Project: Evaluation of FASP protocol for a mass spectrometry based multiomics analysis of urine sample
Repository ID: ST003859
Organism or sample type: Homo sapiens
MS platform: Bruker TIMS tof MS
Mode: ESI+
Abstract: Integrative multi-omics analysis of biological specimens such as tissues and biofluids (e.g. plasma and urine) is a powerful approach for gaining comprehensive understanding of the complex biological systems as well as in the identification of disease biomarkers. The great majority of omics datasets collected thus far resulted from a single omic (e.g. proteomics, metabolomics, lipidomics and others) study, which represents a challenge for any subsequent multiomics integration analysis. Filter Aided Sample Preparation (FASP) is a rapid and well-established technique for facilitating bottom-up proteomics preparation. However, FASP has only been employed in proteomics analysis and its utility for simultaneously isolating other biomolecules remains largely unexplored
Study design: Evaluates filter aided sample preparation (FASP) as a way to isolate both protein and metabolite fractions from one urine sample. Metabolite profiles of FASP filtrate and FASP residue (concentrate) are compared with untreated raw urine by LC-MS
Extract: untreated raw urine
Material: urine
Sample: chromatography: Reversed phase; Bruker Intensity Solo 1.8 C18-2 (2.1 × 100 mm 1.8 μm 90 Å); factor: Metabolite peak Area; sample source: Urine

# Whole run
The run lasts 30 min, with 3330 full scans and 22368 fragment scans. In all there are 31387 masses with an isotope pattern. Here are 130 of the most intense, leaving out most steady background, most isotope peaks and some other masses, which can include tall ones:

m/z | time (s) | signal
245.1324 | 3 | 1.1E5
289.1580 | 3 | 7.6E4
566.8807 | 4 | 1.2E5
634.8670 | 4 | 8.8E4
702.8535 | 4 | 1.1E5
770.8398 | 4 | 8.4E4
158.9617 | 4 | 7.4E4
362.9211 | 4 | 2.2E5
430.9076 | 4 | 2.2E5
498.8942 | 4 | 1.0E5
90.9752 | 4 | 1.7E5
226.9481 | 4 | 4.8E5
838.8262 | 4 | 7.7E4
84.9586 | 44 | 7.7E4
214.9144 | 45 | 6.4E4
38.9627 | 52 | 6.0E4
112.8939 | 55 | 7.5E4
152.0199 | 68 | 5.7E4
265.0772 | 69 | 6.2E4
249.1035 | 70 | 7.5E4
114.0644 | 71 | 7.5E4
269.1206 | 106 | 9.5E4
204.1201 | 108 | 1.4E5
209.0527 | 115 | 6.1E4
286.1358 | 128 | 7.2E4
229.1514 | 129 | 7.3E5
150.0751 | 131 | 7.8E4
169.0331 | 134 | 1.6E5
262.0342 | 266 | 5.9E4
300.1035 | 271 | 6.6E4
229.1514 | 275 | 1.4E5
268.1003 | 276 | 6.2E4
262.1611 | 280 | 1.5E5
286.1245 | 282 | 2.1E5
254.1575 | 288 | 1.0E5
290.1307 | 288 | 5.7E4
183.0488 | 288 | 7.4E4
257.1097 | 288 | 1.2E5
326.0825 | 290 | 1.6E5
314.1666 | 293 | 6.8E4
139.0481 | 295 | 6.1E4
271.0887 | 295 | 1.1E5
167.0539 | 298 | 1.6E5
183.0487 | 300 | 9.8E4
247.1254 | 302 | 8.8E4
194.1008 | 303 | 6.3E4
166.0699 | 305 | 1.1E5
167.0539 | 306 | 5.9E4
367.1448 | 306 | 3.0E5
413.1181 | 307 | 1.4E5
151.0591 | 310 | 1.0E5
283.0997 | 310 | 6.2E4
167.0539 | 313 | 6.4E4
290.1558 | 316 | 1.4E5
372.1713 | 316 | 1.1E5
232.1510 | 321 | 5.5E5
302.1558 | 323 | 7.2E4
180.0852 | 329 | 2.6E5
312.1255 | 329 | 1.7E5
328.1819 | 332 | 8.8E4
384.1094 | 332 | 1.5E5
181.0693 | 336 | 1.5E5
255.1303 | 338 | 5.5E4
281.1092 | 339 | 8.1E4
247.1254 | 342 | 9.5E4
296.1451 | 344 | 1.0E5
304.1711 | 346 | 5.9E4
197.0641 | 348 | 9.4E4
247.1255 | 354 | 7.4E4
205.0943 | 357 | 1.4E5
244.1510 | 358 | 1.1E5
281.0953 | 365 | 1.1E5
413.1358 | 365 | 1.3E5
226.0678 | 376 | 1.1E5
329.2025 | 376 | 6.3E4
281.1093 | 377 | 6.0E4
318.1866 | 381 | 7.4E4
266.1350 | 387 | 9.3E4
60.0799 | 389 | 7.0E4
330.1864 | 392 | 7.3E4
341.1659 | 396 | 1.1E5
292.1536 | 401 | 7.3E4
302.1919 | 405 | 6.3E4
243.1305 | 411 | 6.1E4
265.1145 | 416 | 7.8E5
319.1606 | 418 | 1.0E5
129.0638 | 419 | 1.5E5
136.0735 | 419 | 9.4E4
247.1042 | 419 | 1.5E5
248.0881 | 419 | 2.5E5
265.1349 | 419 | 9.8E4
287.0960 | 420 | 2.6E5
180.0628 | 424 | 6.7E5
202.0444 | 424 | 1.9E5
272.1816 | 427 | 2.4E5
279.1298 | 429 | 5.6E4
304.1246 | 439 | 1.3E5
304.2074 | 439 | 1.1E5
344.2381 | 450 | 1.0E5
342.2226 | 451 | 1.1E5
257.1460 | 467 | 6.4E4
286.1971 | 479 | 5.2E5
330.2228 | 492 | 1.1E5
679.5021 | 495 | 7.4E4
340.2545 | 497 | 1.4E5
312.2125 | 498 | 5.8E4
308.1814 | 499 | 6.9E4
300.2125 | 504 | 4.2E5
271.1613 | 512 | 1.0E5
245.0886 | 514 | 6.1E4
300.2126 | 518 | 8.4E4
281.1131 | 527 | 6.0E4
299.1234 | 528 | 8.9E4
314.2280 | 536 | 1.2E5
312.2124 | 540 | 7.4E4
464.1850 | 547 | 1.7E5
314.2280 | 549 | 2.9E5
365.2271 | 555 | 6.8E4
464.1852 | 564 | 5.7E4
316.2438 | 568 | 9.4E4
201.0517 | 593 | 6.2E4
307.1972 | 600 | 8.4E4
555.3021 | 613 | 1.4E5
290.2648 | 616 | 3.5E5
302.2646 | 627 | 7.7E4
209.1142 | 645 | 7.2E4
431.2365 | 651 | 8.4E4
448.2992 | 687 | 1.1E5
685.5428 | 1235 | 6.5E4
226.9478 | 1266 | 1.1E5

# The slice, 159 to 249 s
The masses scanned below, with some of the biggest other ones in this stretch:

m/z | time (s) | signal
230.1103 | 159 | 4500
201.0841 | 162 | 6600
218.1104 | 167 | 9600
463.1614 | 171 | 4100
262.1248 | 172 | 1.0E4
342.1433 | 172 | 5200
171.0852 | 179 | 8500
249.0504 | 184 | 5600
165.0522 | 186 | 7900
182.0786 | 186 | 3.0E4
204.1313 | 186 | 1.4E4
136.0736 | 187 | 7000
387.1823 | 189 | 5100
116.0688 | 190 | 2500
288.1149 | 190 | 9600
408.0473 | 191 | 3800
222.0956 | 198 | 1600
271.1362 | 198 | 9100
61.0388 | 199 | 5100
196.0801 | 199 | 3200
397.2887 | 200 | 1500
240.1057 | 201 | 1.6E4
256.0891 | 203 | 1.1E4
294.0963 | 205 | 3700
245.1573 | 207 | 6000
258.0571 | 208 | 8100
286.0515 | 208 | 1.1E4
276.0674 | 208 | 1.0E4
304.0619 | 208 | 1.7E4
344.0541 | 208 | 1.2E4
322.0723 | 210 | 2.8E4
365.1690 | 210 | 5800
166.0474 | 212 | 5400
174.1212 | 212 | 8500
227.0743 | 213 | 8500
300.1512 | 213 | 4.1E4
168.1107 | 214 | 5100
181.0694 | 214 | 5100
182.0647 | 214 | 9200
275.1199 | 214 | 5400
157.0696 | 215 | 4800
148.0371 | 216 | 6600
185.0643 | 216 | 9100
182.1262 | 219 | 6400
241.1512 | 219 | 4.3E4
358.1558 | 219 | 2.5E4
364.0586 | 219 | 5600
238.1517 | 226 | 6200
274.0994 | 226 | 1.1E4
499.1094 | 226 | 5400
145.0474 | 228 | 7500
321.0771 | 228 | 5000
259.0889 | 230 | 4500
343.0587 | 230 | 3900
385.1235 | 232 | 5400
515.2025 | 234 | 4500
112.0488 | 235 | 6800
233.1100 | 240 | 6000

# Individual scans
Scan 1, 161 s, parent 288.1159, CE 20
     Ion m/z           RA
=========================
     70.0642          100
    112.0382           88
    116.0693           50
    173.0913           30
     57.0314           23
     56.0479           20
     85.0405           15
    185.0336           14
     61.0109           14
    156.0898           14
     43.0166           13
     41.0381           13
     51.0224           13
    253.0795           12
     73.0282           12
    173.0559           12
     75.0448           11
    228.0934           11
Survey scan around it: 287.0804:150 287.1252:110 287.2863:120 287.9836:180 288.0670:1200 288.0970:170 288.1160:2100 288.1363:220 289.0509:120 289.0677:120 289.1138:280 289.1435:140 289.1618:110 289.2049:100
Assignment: Neutral losses: H2O + NH3 to 253.0795, C2H4O2 to 228.0934. Fragments with one fitting formula: 116.0693 C5H10NO2+, 85.0405 C3H5N2O+, 75.0448 C3H7O2+, 73.0282 C3H5O2+, 70.0642 C4H8N+, 57.0314 C3H5O+, 56.0479 C3H6N+, 43.0166 C2H3O+, 41.0381 C3H5+. Formula candidates: C11H18N3O6+ 0.14.

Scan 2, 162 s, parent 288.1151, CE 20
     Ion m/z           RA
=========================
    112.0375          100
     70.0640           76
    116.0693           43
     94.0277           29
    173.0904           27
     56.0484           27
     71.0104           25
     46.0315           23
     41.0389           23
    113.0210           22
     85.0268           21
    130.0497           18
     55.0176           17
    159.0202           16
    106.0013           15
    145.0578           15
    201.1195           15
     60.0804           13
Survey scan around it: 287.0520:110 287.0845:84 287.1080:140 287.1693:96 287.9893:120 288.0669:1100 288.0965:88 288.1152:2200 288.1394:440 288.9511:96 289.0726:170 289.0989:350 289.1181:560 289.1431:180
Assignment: Fragments with one fitting formula: 116.0693 C5H10NO2+, 70.0640 C4H8N+, 60.0804 C3H10N+, 56.0484 C3H6N+, 55.0176 C3H3O+, 41.0389 C3H5+.

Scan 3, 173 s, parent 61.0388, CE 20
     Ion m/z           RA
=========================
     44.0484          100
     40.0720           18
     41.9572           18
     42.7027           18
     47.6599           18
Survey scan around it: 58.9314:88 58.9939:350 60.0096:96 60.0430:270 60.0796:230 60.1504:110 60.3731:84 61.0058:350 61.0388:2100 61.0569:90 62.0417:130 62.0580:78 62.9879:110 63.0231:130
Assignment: Best ion formula, uncertain: CH5N2O+. This scan alone may not settle the call. Much of the strong signal is not assigned to this ion.

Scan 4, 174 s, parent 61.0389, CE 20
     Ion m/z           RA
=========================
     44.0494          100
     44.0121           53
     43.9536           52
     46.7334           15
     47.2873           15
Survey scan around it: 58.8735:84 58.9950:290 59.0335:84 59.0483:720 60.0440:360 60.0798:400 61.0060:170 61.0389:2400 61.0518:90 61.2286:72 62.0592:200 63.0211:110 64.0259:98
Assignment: Best ion formula, uncertain: CH5N2O+.

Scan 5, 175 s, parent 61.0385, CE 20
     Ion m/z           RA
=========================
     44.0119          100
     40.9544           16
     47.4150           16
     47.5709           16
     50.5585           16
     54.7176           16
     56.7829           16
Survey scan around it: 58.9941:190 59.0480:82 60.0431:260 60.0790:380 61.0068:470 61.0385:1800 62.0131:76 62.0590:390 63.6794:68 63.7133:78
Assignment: Best ion formula, uncertain: CH5N2O+. This scan alone may not settle the call.
Peak formulas, by exact mass: 44.0119: CH2NO+ (loss of NH3)
Possible structures for CH4N2O [M+H]+ (probability): 15% Urea, NC(N)=O | 3% Formylhydrazine, NNC=O | 82% not listed

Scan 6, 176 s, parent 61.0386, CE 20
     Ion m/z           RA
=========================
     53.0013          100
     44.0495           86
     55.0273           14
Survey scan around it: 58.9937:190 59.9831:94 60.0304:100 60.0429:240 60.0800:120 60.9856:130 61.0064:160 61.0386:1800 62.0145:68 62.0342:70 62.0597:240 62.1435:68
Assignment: Best ion formula, uncertain: CH5N2O+. This scan alone may not settle the call. Much of the strong signal is not assigned to this ion.

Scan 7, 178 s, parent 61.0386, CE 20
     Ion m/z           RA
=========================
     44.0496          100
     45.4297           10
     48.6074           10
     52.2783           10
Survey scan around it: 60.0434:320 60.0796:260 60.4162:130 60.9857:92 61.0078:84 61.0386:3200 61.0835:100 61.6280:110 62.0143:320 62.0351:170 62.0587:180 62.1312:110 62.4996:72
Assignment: Best ion formula, uncertain: CH5N2O+. This scan alone may not settle the call. Much of the strong signal is not assigned to this ion.

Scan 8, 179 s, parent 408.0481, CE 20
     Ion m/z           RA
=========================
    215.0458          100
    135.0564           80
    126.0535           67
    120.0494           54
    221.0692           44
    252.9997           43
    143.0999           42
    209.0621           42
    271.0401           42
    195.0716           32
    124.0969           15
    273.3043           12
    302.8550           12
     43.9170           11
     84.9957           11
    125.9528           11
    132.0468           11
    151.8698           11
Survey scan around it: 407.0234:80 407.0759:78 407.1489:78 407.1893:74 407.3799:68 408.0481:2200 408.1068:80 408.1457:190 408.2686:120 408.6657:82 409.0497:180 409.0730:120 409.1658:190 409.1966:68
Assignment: Unknown.

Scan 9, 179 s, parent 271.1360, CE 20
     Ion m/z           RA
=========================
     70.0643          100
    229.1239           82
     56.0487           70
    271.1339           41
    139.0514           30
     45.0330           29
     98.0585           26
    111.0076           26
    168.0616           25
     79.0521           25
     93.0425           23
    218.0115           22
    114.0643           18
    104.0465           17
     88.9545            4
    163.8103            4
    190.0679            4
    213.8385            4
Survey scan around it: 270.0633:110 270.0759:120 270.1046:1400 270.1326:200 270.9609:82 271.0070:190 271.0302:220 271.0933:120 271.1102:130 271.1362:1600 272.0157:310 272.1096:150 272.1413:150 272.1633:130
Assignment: Best ion formula, uncertain: C11H19N4O4+. This scan alone may not settle the call.
Peak formulas, by exact mass: 45.0330: C2H5O+ | 56.0487: C3H6N+ | 70.0643: C4H8N+ | 79.0521: C6H7+ | 93.0425: C5H5N2+ | 98.0585: C5H8NO+ | 111.0076: C5H3O3+ | 114.0643: C4H8N3O+ | 139.0514: C6H7N2O2+

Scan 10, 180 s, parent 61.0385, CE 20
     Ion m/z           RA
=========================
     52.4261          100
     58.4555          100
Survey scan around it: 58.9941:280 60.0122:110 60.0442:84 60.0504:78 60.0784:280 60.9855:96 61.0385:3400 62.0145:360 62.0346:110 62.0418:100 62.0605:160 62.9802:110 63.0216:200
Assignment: Best ion formula, uncertain: CH5N2O+. This scan alone may not settle the call.

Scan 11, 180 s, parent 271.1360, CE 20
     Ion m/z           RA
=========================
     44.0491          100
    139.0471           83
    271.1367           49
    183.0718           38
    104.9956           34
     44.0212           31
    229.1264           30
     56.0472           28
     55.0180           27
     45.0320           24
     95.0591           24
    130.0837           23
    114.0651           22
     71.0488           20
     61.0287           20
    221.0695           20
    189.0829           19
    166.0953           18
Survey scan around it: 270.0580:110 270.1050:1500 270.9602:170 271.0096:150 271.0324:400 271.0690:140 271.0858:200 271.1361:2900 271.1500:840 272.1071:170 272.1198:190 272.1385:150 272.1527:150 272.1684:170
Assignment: Best ion formula, uncertain: C11H19N4O4+. This scan alone may not settle the call.
Peak formulas, by exact mass: 44.0491: C2H6N+ | 55.0180: C3H3O+ | 61.0287: C2H5O2+ | 71.0488: C4H7O+ | 95.0591: C5H7N2+ | 114.0651: C4H8N3O+ | 166.0953: C8H12N3O+ | 229.1264: C9H17N4O3+ (loss of C2H2O) | 271.1367: C11H19N4O4+ (precursor)

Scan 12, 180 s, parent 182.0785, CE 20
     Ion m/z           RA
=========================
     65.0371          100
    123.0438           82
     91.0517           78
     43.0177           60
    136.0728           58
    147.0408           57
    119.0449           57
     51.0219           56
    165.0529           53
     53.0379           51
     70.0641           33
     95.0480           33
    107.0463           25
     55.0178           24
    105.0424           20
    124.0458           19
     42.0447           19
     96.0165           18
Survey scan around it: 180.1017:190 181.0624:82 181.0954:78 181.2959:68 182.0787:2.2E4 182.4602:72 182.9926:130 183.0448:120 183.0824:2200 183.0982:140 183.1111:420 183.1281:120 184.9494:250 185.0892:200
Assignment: Ion C9H12NO3+, likely [M+H]+ of C9H11NO3; structure open. This scan alone may not settle the call.
Peak formulas, by exact mass: 43.0177: C2H3O+ | 51.0219: C4H3+ | 53.0379: C4H5+ | 55.0178: C3H3O+ | 65.0371: C5H5+ | 70.0641: C4H8N+ | 95.0480: C6H7O+ (loss of C3H5NO2) | 123.0438: C7H7O2+ (loss of C2H5NO) | 165.0529: C9H9O3+ (loss of NH3)
Possible structures for C9H11NO3 [M+H]+ (probability): 33% Tyrosine, NC(Cc1ccc(O)cc1)C(=O)O | 67% not listed

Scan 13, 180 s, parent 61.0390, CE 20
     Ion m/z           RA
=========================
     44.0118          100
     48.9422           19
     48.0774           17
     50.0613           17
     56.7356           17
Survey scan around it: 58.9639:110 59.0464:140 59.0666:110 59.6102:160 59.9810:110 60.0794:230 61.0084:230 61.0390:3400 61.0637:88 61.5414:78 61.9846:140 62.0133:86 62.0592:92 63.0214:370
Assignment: Best ion formula, uncertain: CH5N2O+.
Peak formulas, by exact mass: 44.0118: CH2NO+ (loss of NH3)
Possible structures for CH4N2O [M+H]+ (probability): 41% Urea, NC(N)=O | 4% Formylhydrazine, NNC=O | 55% not listed

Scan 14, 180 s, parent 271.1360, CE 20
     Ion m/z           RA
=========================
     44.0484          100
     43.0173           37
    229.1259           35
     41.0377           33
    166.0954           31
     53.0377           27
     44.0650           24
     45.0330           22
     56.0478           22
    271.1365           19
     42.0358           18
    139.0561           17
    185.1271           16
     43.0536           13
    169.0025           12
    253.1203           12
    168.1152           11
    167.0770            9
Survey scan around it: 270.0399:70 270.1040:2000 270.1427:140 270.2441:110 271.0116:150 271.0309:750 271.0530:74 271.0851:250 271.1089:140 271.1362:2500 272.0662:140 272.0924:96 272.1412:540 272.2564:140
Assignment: Best ion formula, uncertain: C11H19N4O4+. This scan alone may not settle the call.
Peak formulas, by exact mass: 41.0377: C3H5+ | 43.0173: C2H3O+ | 43.0536: C3H7+ | 44.0484: C2H6N+ | 45.0330: C2H5O+ | 53.0377: C4H5+ | 56.0478: C3H6N+ | 166.0954: C8H12N3O+ | 185.1271: C9H17N2O2+ (loss of C2H2N2O2) | 229.1259: C9H17N4O3+ (loss of C2H2O) | 271.1365: C11H19N4O4+ (precursor)

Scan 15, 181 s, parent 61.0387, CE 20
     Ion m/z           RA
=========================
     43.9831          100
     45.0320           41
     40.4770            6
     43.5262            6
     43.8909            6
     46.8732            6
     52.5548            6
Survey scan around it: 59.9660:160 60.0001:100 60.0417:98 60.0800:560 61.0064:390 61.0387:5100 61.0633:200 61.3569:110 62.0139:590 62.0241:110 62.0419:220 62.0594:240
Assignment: Best ion formula, uncertain: CH5N2O+. This scan alone may not settle the call. Much of the strong signal is not assigned to this ion.

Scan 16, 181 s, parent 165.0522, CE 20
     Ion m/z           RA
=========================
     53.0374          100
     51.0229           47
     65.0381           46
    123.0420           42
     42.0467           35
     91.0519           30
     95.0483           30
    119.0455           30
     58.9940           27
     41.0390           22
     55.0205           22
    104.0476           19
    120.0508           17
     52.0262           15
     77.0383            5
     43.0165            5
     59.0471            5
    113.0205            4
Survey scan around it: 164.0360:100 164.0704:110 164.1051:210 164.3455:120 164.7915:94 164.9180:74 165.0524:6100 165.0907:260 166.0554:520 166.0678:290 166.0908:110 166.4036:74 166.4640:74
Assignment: Elutes with scan 12, and together they fit one molecule, C9H11NO3, as [M+H]+ there and [M+H-NH3]+ here. That would make the ion C9H9O3+.
Peak formulas, by exact mass: 41.0390: C3H5+ | 43.0165: C2H3O+ | 51.0229: C4H3+ | 53.0374: C4H5+ | 65.0381: C5H5+ | 77.0383: C6H5+ (loss of C3H4O3) | 91.0519: C7H7+ (loss of C2H2O3) | 95.0483: C6H7O+ (loss of C3H2O2) | 123.0420: C7H7O2+ (loss of C2H2O)

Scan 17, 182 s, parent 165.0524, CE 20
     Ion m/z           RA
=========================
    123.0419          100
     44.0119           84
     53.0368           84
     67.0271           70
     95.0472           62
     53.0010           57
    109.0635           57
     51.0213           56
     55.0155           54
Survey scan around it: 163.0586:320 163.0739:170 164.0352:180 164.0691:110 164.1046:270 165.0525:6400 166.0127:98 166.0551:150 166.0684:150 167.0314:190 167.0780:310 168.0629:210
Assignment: Appears at about the same time as scan 12, and the two masses fit one molecule, C9H11NO3, as [M+H]+ there and [M+H-NH3]+ here. That would make the ion C9H9O3+.
Peak formulas, by exact mass: 51.0213: C4H3+ | 53.0010: C3HO+ | 53.0368: C4H5+ | 95.0472: C6H7O+ (loss of C3H2O2) | 109.0635: C7H9O+ (loss of C2O2) | 123.0419: C7H7O2+ (loss of C2H2O)

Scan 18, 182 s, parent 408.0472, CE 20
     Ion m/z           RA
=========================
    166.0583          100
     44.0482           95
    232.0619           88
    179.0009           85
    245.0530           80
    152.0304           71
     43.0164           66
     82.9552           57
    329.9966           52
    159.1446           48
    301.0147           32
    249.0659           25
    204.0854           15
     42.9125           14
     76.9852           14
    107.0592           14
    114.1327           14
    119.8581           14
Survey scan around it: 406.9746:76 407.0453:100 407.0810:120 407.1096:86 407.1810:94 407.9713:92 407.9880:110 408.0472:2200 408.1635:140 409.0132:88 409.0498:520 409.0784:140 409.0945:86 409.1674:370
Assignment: Fragments with one fitting formula: 44.0482 C2H6N+, 43.0164 C2H3O+.

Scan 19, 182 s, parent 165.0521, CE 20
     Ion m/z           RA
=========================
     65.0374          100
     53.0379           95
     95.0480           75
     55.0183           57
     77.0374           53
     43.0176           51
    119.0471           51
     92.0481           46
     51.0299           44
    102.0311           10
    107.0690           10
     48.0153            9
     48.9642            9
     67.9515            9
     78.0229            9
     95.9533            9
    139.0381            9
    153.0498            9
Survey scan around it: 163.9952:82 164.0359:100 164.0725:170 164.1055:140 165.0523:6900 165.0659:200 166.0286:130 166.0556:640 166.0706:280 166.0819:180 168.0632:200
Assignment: Elutes with scan 12, and the two masses fit one molecule, C9H11NO3, as [M+H]+ there and [M+H-NH3]+ here. The ion is then C9H9O3+.
Peak formulas, by exact mass: 43.0176: C2H3O+ | 53.0379: C4H5+ | 55.0183: C3H3O+ | 65.0374: C5H5+ | 77.0374: C6H5+ (loss of C3H4O3) | 95.0480: C6H7O+ (loss of C3H2O2) | 119.0471: C8H7O+ (loss of CH2O2) | 139.0381: C7H7O3+ (loss of C2H2)

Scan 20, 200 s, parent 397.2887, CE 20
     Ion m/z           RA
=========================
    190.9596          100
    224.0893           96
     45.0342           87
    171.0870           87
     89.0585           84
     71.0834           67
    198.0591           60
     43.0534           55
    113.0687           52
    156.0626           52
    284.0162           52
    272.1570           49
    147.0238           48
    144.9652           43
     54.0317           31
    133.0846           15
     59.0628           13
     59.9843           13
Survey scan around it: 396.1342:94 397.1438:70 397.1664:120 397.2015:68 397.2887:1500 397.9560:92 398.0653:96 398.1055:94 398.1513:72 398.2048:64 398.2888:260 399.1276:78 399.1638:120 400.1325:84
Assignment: Fragments with one fitting formula: 89.0585 C4H9O2+, 71.0834 C5H11+, 54.0317 C3H4N+, 45.0342 C2H5O+, 43.0534 C3H7+.

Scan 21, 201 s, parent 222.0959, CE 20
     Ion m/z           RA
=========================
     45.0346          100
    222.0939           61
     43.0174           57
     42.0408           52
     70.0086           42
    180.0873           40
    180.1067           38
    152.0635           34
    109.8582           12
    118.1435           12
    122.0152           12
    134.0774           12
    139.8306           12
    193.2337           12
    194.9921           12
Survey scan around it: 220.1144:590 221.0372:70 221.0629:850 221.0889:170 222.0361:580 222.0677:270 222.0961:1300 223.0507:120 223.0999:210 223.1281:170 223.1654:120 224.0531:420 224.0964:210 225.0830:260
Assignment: Neutral losses: C2H2O to 180.0873. Fragments with one fitting formula: 45.0346 C2H5O+, 43.0174 C2H3O+.

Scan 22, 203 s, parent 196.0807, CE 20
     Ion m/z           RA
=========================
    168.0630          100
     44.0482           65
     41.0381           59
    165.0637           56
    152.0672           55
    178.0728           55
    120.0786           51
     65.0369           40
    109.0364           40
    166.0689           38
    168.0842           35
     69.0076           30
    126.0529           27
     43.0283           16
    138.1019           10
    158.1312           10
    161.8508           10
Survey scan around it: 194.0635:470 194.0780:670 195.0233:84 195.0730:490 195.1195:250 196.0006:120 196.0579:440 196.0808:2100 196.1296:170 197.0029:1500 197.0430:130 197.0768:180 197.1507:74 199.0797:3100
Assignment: Likely 2-Amino-4-hydroxy-6-(hydroxymethyl)-7,8-dihydropteridine, Nc1nc(=O)c2c([nH]1)NCC(CO)=N2 (C7H9N5O2, [M+H]+).
Peak formulas, by exact mass: 41.0381: C3H5+ | 44.0482: C2H6N+ | 69.0076: C2HN2O+ | 178.0728: C7H8N5O+ (loss of H2O)
Possible structures for C7H9N5O2 [M+H]+ (probability): 72% 2-Amino-4-hydroxy-6-(hydroxymethyl)-7,8-dihydropteridine, Nc1nc(=O)c2c([nH]1)NCC(CO)=N2 | 28% not listed

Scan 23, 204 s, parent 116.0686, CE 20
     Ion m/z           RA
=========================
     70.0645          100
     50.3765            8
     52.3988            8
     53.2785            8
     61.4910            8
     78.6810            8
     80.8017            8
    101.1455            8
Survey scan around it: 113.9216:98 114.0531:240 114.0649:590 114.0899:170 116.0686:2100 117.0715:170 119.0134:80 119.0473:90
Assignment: Ion formula C5H10NO2+; adduct and structure open. This scan alone may not settle the call.
Peak formulas, by exact mass: 70.0645: C4H8N+ (loss of CH2O2)
Possible structures for C5H9NO2 [M+H]+ (probability): 29% Proline, O=C(O)C1CCCN1 | 4% Allylglycine, C=CCC(N)C(=O)O | 67% not listed

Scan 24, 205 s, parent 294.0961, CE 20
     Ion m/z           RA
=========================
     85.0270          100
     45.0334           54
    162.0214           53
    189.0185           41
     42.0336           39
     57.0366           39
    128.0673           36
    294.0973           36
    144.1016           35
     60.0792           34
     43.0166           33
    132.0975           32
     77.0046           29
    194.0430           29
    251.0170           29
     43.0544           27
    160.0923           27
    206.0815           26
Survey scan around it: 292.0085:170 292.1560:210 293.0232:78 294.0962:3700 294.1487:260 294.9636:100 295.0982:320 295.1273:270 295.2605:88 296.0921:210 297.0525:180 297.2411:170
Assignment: Fragments with one fitting formula: 60.0792 C3H10N+, 45.0334 C2H5O+, 43.0544 C3H7+, 43.0166 C2H3O+, 42.0336 C2H4N+. Formula candidates: C11H20NO6S+ 0.20.

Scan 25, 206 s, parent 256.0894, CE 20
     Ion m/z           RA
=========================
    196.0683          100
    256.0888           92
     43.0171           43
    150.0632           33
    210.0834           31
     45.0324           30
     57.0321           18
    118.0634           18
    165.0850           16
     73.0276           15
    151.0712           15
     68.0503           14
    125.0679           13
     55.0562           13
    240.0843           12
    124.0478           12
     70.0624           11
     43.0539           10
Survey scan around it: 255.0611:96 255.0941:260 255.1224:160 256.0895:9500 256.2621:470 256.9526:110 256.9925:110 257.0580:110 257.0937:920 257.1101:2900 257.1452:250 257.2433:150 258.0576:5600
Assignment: Neutral losses: CH2O2 to 210.0834, C2H4O2 to 196.0683, C5H8O4 to 124.0478. Fragments with one fitting formula: 73.0276 C3H5O2+, 68.0503 C4H6N+, 57.0321 C3H5O+, 45.0324 C2H5O+, 43.0539 C3H7+, 43.0171 C2H3O+.

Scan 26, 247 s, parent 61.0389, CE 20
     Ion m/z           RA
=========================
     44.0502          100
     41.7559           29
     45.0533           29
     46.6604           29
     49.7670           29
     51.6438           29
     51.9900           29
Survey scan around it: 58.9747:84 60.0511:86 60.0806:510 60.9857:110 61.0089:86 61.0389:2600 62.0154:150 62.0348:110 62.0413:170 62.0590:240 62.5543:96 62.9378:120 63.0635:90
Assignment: Best ion formula, uncertain: CH5N2O+. Much of the strong signal is not assigned to this ion.

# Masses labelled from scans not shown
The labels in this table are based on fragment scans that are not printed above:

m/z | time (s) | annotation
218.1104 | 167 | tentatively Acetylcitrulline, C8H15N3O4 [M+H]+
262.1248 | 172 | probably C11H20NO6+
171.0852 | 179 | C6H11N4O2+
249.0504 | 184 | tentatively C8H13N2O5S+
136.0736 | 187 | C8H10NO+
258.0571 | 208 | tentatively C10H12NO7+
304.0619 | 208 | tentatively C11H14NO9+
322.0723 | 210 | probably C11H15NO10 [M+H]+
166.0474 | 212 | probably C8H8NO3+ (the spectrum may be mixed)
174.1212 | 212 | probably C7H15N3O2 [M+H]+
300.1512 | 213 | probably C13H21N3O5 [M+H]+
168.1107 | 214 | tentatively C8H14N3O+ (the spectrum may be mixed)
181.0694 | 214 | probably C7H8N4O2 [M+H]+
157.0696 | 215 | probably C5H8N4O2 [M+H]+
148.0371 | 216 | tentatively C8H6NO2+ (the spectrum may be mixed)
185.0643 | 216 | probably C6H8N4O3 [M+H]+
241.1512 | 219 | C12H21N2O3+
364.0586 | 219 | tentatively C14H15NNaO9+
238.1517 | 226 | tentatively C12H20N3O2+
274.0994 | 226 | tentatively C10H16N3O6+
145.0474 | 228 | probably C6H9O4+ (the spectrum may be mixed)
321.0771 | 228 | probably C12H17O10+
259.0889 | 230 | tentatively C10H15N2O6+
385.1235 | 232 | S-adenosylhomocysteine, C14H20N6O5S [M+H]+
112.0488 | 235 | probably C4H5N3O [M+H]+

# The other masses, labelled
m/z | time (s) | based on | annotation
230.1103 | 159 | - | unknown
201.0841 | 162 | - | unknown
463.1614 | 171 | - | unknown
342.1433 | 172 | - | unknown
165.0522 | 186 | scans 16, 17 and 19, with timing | probably [M+H-NH3]+ of the molecule that gives 182.0786 (C9H11NO3)
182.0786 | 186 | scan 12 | probably C9H11NO3 [M+H]+
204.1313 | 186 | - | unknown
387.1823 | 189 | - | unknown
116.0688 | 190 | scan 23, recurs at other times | probably C5H10NO2+ (perhaps background, or a peak's tail)
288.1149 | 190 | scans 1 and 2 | unknown
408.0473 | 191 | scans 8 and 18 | unknown
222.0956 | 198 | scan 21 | unknown
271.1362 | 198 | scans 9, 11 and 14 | tentatively C11H19N4O4+
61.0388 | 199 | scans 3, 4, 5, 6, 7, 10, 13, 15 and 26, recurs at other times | tentatively CH5N2O+ (the spectrum may be mixed) (perhaps background, or a peak's tail)
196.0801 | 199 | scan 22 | likely 2-Amino-4-hydroxy-6-(hydroxymethyl)-7,8-dihydropteridine, C7H9N5O2 [M+H]+
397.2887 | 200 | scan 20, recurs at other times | unknown (perhaps background, or a peak's tail)
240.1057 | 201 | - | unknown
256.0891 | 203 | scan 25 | unknown
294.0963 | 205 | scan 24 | unknown
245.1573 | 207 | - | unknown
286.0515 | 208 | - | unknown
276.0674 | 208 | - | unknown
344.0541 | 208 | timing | probably [M+Na]+ of the molecule that gives 322.0723 (C11H15NO10)
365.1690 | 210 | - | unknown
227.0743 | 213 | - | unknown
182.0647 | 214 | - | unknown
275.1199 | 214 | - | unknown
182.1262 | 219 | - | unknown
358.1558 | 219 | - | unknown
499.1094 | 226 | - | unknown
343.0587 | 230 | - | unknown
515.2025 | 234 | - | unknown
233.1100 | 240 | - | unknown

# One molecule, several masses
- At 186 s, 2 masses probably come from one molecule, C9H11NO3: 182.0786 [M+H]+ and 165.0522 [M+H-NH3]+.
- At 210 s, 2 masses probably come from one molecule, C11H15NO10: 322.0723 [M+H]+ and 344.0541 [M+Na]+.